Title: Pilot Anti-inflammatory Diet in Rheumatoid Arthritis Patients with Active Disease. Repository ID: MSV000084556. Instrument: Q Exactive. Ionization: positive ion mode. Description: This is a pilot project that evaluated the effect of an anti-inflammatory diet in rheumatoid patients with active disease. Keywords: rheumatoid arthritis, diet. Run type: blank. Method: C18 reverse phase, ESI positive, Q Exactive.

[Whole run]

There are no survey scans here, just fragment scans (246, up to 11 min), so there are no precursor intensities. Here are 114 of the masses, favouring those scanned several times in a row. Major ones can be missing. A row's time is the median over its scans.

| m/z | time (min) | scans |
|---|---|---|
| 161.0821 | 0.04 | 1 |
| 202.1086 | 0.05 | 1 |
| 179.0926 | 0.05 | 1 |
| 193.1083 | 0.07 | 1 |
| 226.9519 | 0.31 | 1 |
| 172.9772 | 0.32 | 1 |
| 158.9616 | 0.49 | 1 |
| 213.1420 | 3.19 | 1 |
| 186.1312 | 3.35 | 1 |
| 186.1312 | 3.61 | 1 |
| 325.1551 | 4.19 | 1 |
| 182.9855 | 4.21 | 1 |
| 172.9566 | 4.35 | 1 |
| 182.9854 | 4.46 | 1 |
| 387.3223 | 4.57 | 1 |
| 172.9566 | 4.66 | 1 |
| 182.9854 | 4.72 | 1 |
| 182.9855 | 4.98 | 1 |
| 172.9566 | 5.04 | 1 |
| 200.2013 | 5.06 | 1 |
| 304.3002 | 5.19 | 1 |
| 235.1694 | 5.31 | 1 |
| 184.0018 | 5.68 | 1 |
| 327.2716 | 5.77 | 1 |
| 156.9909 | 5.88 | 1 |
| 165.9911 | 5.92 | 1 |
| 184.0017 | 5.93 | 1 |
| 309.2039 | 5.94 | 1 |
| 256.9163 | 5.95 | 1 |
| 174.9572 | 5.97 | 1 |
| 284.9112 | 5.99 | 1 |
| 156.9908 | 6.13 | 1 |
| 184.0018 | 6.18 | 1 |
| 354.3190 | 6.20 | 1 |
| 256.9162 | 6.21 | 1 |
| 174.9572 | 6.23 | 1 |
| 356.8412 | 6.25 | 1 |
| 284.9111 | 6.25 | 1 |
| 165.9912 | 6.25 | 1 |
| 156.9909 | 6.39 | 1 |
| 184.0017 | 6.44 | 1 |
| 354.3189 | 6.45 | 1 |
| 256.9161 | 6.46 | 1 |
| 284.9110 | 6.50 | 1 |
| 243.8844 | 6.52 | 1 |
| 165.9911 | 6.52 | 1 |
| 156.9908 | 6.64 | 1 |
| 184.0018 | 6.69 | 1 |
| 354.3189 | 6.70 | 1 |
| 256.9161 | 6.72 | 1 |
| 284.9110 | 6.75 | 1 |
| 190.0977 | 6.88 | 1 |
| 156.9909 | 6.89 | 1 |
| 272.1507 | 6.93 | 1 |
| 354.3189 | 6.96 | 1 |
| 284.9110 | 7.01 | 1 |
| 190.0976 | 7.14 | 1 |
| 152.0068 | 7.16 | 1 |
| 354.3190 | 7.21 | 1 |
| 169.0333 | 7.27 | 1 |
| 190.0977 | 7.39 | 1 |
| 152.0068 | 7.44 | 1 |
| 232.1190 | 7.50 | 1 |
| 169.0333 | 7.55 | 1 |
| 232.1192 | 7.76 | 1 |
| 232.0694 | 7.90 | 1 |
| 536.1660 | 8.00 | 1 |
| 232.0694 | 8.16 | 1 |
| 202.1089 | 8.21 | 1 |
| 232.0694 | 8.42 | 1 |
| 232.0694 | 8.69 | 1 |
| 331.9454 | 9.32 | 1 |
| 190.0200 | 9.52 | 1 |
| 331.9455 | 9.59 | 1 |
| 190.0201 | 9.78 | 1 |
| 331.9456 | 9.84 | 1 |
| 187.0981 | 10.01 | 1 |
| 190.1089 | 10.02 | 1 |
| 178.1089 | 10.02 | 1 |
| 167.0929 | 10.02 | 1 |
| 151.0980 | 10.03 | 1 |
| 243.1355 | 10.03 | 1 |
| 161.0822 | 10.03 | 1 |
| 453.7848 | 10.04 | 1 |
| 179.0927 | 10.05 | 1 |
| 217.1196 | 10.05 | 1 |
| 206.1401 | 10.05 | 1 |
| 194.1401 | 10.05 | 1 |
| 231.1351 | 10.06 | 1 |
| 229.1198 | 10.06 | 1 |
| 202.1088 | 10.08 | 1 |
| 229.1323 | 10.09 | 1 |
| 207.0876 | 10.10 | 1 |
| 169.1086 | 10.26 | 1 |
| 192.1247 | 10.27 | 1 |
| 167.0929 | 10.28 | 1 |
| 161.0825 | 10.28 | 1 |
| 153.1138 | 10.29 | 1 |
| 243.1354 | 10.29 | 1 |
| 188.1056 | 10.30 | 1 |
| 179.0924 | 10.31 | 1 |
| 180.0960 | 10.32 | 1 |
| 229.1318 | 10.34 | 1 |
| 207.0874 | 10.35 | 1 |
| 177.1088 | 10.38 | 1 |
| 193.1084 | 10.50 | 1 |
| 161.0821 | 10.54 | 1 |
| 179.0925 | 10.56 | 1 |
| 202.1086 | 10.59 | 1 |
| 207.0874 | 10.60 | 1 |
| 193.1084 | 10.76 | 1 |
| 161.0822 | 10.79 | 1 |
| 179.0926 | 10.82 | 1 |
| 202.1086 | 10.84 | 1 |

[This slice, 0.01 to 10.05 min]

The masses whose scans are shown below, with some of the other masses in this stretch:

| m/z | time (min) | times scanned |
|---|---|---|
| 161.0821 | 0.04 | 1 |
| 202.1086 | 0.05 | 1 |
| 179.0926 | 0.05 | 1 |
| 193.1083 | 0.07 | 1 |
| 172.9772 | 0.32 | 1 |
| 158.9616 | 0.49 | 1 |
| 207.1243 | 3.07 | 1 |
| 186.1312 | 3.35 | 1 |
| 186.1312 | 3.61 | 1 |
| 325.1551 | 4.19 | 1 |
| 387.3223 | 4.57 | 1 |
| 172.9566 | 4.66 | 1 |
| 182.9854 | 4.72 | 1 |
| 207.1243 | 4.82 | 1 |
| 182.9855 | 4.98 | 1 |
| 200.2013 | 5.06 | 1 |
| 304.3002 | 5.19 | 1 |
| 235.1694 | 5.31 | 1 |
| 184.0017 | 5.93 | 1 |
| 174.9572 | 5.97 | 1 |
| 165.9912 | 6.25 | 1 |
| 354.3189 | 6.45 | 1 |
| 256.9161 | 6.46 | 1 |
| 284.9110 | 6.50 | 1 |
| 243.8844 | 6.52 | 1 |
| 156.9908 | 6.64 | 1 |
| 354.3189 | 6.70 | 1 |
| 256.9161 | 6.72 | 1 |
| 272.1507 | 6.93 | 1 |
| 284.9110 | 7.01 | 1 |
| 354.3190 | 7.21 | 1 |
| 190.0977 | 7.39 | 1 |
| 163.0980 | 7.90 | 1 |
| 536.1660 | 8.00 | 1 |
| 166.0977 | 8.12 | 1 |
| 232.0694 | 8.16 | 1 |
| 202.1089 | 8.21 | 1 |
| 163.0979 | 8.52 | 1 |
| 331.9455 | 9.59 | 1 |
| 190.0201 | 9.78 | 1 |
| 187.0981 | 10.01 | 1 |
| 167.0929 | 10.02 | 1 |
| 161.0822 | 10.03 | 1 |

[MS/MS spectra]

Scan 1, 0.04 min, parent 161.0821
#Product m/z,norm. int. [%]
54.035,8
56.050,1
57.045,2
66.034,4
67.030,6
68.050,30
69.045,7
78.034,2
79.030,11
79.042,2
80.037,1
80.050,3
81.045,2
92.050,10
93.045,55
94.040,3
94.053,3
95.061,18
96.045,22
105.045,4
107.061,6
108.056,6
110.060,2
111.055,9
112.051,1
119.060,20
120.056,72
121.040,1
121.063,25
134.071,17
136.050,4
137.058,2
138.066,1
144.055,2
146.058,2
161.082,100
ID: Composition C8H9N4+; not identified further.
Peak formulas, by exact mass: 54.035 C3H4N+ | 66.034 C4H4N+ loss of C4H5N3 | 67.030 C3H3N2+ loss of C5H6N2 | 68.050 C4H6N+ loss of C4H3N3 | 69.045 C3H5N2+ loss of C5H4N2 | 79.030 C4H3N2+ loss of C4H6N2 | 92.050 C6H6N+ loss of C2H3N3 | 93.045 C5H5N2+ loss of C3H4N2 | 94.040 C4H4N3+ loss of C4H5N | 95.061 C5H7N2+ loss of C3H2N2 | 105.045 C6H5N2+ loss of C2H4N2 | 107.061 C6H7N2+ loss of C2H2N2 | 108.056 C5H6N3+ loss of C3H3N | 119.060 C7H7N2+ loss of CH2N2 | 120.056 C6H6N3+ loss of C2H3N | 121.063 C6H7N3+• | 134.071 C7H8N3+ loss of HCN | 161.082 C8H9N4+ (precursor)

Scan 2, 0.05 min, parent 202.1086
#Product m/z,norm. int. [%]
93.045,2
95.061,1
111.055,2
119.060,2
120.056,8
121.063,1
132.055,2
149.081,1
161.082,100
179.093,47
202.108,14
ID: Composition C10H12N5+; not identified further.
Peak formulas, by exact mass: 120.056 C6H6N3+ loss of C4H6N2 | 161.082 C8H9N4+ loss of C2H3N | 202.108 C10H12N5+ (precursor)

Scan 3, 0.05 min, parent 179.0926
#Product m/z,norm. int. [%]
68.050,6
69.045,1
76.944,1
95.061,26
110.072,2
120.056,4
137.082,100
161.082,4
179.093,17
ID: Composition C8H11N4O+; not identified further.
Peak formulas, by exact mass: 68.050 C4H6N+ | 95.061 C5H7N2+ loss of C3H4N2O | 120.056 C6H6N3+ loss of C2H5NO | 137.082 C6H9N4+ loss of C2H2O | 161.082 C8H9N4+ loss of H2O | 179.093 C8H11N4O+ (precursor)

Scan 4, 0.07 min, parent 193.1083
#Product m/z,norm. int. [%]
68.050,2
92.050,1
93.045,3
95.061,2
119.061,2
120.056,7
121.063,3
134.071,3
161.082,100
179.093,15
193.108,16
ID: Likely formula C9H12N4O ([M+H]+, ion C9H13N4O+).
Peak formulas, by exact mass: 120.056 C6H6N3+ loss of C3H7NO | 161.082 C8H9N4+ loss of CH4O | 179.093 C8H11N4O+ loss of CH2 | 193.108 C9H13N4O+ (precursor)

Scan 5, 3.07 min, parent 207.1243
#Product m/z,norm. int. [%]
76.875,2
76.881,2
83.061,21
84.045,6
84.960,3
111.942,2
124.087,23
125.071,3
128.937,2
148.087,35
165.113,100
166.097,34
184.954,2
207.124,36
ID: Composition C10H15N4O+; not identified further.
Peak formulas, by exact mass: 83.061 C4H7N2+ | 84.045 C4H6NO+ | 124.087 C6H10N3+ loss of C4H5NO | 148.087 C8H10N3+ loss of C2H5NO | 165.113 C8H13N4+ loss of C2H2O | 166.097 C8H12N3O+ loss of C2H3N | 207.124 C10H15N4O+ (precursor)

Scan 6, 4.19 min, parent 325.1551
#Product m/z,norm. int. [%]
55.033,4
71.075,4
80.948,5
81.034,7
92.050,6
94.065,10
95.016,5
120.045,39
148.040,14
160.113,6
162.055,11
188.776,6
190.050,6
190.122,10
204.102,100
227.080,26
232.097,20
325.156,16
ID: Formula C19H20N2O3, ion [M+H]+. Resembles Oxyphenbutazone (c1(N2C(=O)C(CCCC)C(=O)N2c2ccccc2)ccc(O)cc1) but not peak for peak; possibly an isomer. Could also be CCCCc1c(O)n(-c2ccc(O)cc2)n(-c2ccccc2)c1=O. Belongs to Benzenoids / Phenols.
Peak formulas, by exact mass: 81.034 C5H5O+ | 92.050 C6H6N+ | 94.065 C6H8N+ | 120.045 C7H6NO+ | 148.040 C8H6NO2+ | 160.113 C11H14N+ | 162.055 C9H8NO2+ | 190.050 C10H8NO3+ | 204.102 C12H14NO2+ | 232.097 C13H14NO3+ loss of C6H7N | 325.156 C19H21N2O3+ (precursor)

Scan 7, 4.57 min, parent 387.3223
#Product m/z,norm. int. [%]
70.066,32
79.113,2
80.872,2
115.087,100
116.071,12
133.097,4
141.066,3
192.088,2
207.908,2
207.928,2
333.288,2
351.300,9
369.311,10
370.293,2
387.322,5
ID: Formula C21H42N2O4, ion [M+H]+. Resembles 3-hydroxyhexadecanoyl ornithine (CCCCCCCCCCCCCC(O)CC(=O)NC(CCCN)C(=O)O) but not peak for peak; possibly an isomer. Could also be (3-hydroxypentadecanoyl)lysine.
Peak formulas, by exact mass: 70.066 C4H8N+ | 115.087 C5H11N2O+ | 116.071 C5H10NO2+ | 133.097 C5H13N2O2+ | 351.300 C21H39N2O2+ loss of 2 H2O | 369.311 C21H41N2O3+ loss of H2O | 387.322 C21H43N2O4+ (precursor)

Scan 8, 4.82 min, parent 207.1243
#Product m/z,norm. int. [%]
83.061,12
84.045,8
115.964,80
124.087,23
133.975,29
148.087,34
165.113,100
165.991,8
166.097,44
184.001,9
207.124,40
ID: Composition C10H15N4O+; not identified further.
Peak formulas, by exact mass: 83.061 C4H7N2+ | 84.045 C4H6NO+ | 124.087 C6H10N3+ loss of C4H5NO | 148.087 C8H10N3+ loss of C2H5NO | 165.113 C8H13N4+ loss of C2H2O | 166.097 C8H12N3O+ loss of C2H3N | 207.124 C10H15N4O+ (precursor)

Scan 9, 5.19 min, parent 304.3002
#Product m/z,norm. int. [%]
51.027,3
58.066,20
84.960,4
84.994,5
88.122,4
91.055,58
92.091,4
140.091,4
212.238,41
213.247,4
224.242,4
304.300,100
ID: Benzododecinium, CCCCCCCCCCCC[N+](C)(C)Cc1ccccc1 or a close isomer (C21H38N, [M]+). Likely class: Benzene and substituted derivatives.
Peak formulas, by exact mass: 58.066 C3H8N+ | 91.055 C7H7+ | 212.238 C14H30N+ loss of C7H8 | 304.300 C21H38N+ (precursor)

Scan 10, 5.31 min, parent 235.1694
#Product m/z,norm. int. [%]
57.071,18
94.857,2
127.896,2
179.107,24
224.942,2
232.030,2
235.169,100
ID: Likely formula C15H22O2 ([M+H]+, ion C15H23O2+).
Peak formulas, by exact mass: 57.071 C4H9+ | 179.107 C11H15O2+ loss of C4H8 | 235.169 C15H23O2+ (precursor)
Possible structures for C15H22O2 [M+H]+ (probability): 3,5-Ditert-butyl-4-hydroxybenzaldehyde, CC(C)(C)c1cc(C=O)cc(C(C)(C)C)c1O 0.47 | 3,5-Di-tert-butylsalicylaldehyde, CC(C)(C)c1cc(C=O)c(O)c(C(C)(C)C)c1 0.06 | 1-(4-butoxyphenyl)pentan-1-one, CCCCOc1ccc(C(=O)CCCC)cc1 0.05 | other 0.42

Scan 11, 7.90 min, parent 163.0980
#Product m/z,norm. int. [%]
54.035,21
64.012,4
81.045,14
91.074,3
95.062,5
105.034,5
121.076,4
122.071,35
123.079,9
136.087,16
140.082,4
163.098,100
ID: Composition C8H11N4+; not identified further.
Peak formulas, by exact mass: 54.035 C3H4N+ | 81.045 C4H5N2+ loss of C4H6N2 | 121.076 C7H9N2+ loss of CH2N2 | 122.071 C6H8N3+ loss of C2H3N | 123.079 C6H9N3+• | 136.087 C7H10N3+ loss of HCN | 163.098 C8H11N4+ (precursor)

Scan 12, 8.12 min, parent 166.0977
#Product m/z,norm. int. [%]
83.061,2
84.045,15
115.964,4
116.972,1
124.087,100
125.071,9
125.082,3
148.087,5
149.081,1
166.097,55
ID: Likely formula C8H11N3O ([M+H]+, ion C8H12N3O+). Likely class: Organonitrogen compounds.
Peak formulas, by exact mass: 84.045 C4H6NO+ loss of C4H6N2 | 124.087 C6H10N3+ loss of C2H2O | 125.071 C6H9N2O+ loss of C2H3N | 148.087 C8H10N3+ loss of H2O | 166.097 C8H12N3O+ (precursor)
Possible structures for C8H11N3O [M+H]+ (probability): N-(2,5-dimethylpyrimidin-4-yl)acetamide, CC(=O)Nc1nc(C)ncc1C (in silico) 0.08 | N-(2,6-dimethylpyrimidin-4-yl)acetamide, CC(=O)Nc1cc(C)nc(C)n1 (in silico) 0.06 | N-(4,6-dimethylpyrimidin-2-yl)acetamide, CC(=O)Nc1nc(C)cc(C)n1 0.06 | other 0.80

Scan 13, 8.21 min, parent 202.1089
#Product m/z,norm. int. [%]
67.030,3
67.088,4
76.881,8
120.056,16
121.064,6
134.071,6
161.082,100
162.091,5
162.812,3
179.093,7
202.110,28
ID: Composition C10H12N5+; not identified further.
Peak formulas, by exact mass: 120.056 C6H6N3+ loss of C4H6N2 | 134.071 C7H8N3+ loss of C3H4N2 | 161.082 C8H9N4+ loss of C2H3N | 202.110 C10H12N5+ (precursor)

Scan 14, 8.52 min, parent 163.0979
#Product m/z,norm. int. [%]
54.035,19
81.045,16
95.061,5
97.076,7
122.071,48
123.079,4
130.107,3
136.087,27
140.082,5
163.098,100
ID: Composition C8H11N4+; not identified further.
Peak formulas, by exact mass: 54.035 C3H4N+ | 81.045 C4H5N2+ loss of C4H6N2 | 95.061 C5H7N2+ loss of C3H4N2 | 97.076 C5H9N2+ loss of C3H2N2 | 122.071 C6H8N3+ loss of C2H3N | 136.087 C7H10N3+ loss of HCN | 163.098 C8H11N4+ (precursor)

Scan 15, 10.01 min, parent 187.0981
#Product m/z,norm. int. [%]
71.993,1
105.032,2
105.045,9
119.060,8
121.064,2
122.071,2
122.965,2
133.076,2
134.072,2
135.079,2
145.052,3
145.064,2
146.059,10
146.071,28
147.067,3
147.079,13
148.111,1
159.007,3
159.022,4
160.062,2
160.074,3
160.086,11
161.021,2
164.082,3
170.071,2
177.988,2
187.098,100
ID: Composition C10H11N4+; not identified further.
Peak formulas, by exact mass: 105.045 C6H5N2+ loss of C4H6N2 | 119.060 C7H7N2+ loss of C3H4N2 | 122.071 C6H8N3+ loss of C4H3N | 133.076 C8H9N2+ loss of C2H2N2 | 134.072 C7H8N3+ loss of C3H3N | 146.059 C7H6N4+• | 146.071 C8H8N3+ loss of C2H3N | 147.067 C7H7N4+ loss of C3H4 | 147.079 C8H9N3+• | 160.074 C8H8N4+• | 170.071 C10H8N3+ loss of NH3 | 187.098 C10H11N4+ (precursor)

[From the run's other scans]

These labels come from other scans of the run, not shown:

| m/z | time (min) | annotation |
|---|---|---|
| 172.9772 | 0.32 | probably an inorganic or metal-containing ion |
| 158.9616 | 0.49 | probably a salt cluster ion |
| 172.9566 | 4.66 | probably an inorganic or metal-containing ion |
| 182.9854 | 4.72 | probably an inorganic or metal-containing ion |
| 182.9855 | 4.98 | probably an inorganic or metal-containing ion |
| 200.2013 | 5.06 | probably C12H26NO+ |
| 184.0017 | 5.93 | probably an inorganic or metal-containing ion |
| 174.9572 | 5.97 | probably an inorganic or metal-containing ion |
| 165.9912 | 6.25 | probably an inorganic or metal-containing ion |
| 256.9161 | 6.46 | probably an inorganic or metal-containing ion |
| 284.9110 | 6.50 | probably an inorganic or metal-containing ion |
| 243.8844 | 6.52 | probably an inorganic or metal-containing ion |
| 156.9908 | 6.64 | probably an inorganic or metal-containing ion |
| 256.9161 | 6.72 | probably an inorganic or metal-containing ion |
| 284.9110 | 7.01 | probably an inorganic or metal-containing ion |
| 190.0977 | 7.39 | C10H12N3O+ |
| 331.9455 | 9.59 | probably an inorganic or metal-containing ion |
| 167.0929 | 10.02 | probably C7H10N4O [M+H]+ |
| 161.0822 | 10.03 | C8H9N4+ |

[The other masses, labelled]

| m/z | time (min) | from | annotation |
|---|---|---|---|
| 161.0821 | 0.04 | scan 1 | C8H9N4+ |
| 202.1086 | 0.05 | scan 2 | C10H12N5+ |
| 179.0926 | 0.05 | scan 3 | C8H11N4O+ |
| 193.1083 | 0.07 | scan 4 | probably C9H12N4O [M+H]+ |
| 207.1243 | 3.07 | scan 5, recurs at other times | C10H15N4O+ (perhaps background, or a peak's tail) |
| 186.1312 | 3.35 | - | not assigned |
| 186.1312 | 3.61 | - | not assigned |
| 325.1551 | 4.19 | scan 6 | tentatively Oxyphenbutazone or an isomer, C19H20N2O3 [M+H]+ |
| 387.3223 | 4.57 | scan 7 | tentatively 3-hydroxyhexadecanoyl ornithine or an isomer, C21H42N2O4 [M+H]+ |
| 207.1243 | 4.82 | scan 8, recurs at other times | C10H15N4O+ (perhaps background, or a peak's tail) |
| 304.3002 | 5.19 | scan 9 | Benzododecinium or an isomer, C21H38N [M]+, usually a lab contaminant |
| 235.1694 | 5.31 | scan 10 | probably C15H22O2 [M+H]+ |
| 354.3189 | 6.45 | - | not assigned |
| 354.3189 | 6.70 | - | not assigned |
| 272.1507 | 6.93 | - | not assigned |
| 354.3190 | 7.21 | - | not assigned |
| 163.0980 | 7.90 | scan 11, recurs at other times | C8H11N4+ (perhaps background, or a peak's tail) |
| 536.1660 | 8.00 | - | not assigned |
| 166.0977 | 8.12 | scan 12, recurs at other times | probably C8H11N3O [M+H]+ (perhaps background, or a peak's tail) |
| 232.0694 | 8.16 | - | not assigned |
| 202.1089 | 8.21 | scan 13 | C10H12N5+ |
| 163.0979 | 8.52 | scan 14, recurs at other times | C8H11N4+ (perhaps background, or a peak's tail) |
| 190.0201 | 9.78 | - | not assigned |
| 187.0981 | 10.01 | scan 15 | C10H11N4+ |